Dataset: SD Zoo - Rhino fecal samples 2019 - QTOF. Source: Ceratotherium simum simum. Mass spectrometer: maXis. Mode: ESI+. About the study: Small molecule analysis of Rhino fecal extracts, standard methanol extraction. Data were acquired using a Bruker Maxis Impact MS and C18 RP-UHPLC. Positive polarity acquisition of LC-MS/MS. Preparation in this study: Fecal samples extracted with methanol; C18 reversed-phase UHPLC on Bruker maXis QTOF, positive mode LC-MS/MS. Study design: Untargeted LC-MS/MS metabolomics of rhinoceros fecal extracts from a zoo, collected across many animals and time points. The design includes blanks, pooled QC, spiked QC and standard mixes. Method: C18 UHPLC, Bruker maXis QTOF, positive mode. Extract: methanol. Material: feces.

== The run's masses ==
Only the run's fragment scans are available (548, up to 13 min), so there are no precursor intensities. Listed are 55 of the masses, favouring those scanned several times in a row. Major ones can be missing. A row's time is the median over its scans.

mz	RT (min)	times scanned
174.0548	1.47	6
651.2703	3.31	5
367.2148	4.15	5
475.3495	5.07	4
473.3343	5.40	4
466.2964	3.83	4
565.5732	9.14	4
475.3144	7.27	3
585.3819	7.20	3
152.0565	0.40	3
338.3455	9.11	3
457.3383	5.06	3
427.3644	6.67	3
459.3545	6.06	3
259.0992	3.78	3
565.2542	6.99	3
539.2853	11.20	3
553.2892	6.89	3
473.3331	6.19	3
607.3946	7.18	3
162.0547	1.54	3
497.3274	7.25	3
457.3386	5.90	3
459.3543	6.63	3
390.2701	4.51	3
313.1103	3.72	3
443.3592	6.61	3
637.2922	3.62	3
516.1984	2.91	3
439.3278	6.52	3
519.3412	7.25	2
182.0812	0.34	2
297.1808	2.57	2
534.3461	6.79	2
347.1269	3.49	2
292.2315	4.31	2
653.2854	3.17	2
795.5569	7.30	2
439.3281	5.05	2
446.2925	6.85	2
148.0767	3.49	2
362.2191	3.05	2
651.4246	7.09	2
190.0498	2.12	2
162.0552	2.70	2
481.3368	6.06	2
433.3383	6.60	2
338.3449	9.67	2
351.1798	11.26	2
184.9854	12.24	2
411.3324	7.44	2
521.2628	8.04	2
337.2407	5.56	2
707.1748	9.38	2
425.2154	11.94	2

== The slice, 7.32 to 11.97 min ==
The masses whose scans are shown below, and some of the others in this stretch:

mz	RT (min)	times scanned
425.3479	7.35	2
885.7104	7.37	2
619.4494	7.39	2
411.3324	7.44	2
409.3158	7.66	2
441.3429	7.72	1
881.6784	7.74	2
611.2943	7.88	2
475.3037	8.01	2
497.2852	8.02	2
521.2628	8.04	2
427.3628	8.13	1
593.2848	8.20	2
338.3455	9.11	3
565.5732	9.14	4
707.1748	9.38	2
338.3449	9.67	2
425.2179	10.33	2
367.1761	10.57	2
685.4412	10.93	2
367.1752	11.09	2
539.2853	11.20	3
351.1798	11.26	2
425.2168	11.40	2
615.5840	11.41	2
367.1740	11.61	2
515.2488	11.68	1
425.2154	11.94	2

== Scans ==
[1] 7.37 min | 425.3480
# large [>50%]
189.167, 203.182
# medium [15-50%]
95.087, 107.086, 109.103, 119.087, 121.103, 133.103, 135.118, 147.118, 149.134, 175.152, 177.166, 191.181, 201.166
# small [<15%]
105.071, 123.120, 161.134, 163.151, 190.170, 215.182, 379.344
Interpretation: By mass alone: 135.118 C10H15+, 121.103 C9H13+, 107.086 C8H11+.

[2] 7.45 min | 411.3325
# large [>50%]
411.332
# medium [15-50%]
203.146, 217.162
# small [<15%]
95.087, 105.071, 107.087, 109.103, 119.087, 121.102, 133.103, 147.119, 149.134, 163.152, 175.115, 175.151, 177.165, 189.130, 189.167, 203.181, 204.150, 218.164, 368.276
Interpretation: By mass alone: 149.134 C11H17+, 133.103 C10H13+, 121.102 C9H13+, 119.087 C9H11+, 107.087 C8H11+.

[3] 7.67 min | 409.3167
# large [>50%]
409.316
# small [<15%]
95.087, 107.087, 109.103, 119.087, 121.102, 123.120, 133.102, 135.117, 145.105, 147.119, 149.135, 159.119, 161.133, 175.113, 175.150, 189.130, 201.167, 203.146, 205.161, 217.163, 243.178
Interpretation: By mass alone: 161.133 C12H17+, 135.117 C10H15+, 133.102 C10H13+, 121.102 C9H13+, 119.087 C9H11+, 109.103 C8H13+, 107.087 C8H11+.

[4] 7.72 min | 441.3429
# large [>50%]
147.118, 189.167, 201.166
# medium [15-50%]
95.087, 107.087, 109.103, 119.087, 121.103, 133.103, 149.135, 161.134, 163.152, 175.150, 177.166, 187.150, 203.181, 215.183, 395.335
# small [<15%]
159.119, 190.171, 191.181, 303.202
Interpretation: By mass alone: 161.134 C12H17+.

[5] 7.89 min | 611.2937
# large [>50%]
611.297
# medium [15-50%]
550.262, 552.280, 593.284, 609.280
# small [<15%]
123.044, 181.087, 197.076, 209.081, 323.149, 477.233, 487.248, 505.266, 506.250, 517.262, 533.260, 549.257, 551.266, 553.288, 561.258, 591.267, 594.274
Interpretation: Losses from the precursor: H2O to 593.284.

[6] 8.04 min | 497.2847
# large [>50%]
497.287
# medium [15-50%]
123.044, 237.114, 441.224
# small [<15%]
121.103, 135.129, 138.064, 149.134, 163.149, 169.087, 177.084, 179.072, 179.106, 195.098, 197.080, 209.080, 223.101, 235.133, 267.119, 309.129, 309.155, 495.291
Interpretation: Losses from the precursor: C4H8 to 441.224. By mass alone: 163.149 C12H19+.

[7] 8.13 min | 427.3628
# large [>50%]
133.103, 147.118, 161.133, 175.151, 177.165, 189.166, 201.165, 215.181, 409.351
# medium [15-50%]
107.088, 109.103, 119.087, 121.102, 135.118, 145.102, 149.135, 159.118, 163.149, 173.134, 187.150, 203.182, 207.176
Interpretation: Losses from the precursor: H2O to 409.351. By mass alone: 173.134 C13H17+, 163.149 C12H19+, 161.133 C12H17+, 159.118 C12H15+, 145.102 C11H13+, 135.118 C10H15+, 121.102 C9H13+, 119.087 C9H11+.

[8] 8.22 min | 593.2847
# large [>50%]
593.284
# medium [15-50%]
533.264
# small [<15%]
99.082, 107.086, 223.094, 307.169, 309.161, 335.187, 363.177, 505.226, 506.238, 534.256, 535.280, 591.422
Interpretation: Losses from the precursor: C2H4O2 to 533.264. By mass alone: 107.086 C8H11+.

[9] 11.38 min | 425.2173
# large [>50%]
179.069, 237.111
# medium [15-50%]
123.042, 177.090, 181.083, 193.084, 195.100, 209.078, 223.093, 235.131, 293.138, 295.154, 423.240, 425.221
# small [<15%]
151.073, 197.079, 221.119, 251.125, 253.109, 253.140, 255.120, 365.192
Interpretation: C20H34NaO8+; most likely C20H34O8 as [M+Na]+. No structure assigned. Estimated probability 0.90.
Annotated peaks: 123.042 C5H8NaO2+; 151.073 C7H12NaO2+; 177.090 C9H14NaO2+; 181.083 C8H14NaO3+; 193.084 C9H14NaO3+; 195.100 C9H16NaO3+; 197.079 C8H14NaO4+; 209.078 C9H14NaO4+; 221.119 C13H17O3+; 223.093 C10H16NaO4+; 235.131 C12H20NaO3+; 251.125 C12H20NaO4+; 253.109 C13H17O5+; 253.140 C12H22NaO4+; 255.120 C11H20NaO5+; 293.138 C14H22NaO5+; 365.192 C18H30NaO6+

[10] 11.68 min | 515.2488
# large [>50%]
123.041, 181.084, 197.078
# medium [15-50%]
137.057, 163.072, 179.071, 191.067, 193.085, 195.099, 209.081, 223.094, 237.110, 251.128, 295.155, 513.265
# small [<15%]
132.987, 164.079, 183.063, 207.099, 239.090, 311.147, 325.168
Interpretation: Best ion formula, uncertain: C21H35N6O9+. The call may need more than this one scan. Estimated probability 0.63.
Annotated peaks: 132.987 C2HN2O5+; 179.071 C10H11O3+; 181.084 C6H9N6O+; 195.099 C7H11N6O+; 209.081 C11H13O4+; 237.110 C9H13N6O2+; 239.090 C8H11N6O3+; 295.155 C16H23O5+

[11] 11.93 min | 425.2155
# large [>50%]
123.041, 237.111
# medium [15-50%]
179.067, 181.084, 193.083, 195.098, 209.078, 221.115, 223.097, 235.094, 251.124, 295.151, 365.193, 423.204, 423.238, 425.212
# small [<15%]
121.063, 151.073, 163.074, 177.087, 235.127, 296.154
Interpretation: C20H34NaO8+; most likely C20H34O8 as [M+Na]+. No structure assigned. Estimated probability 0.90.
Annotated peaks: 121.063 C6H10NaO+; 123.041 C5H8NaO2+; 151.073 C7H12NaO2+; 163.074 C8H12NaO2+; 179.067 C8H12NaO3+; 181.084 C8H14NaO3+; 193.083 C9H14NaO3+; 195.098 C9H16NaO3+; 209.078 C9H14NaO4+; 221.115 C11H18NaO3+; 223.097 C12H15O4+; 235.094 C11H16NaO4+; 251.124 C12H20NaO4+; 295.151 C14H24NaO5+; 365.193 C18H30NaO6+; 425.212 C20H34NaO8+ precursor

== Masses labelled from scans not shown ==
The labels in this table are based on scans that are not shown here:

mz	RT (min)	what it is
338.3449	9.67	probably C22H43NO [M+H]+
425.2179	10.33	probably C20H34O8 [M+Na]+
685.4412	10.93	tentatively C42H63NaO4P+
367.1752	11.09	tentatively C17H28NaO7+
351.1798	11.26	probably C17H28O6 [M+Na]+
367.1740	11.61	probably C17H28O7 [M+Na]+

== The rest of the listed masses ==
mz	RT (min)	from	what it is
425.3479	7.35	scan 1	unassigned
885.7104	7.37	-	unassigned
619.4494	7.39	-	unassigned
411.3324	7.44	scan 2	unassigned
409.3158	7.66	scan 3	unassigned
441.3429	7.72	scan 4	unassigned
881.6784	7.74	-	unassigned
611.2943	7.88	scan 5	unassigned
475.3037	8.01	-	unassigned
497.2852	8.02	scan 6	unassigned
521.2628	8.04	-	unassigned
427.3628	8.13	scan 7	unassigned
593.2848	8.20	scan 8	unassigned
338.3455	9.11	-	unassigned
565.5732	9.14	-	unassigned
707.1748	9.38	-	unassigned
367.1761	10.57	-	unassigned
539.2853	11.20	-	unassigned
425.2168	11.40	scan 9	probably C20H34O8 [M+Na]+
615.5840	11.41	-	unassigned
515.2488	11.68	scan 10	tentatively C21H35N6O9+
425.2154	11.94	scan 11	probably C20H34O8 [M+Na]+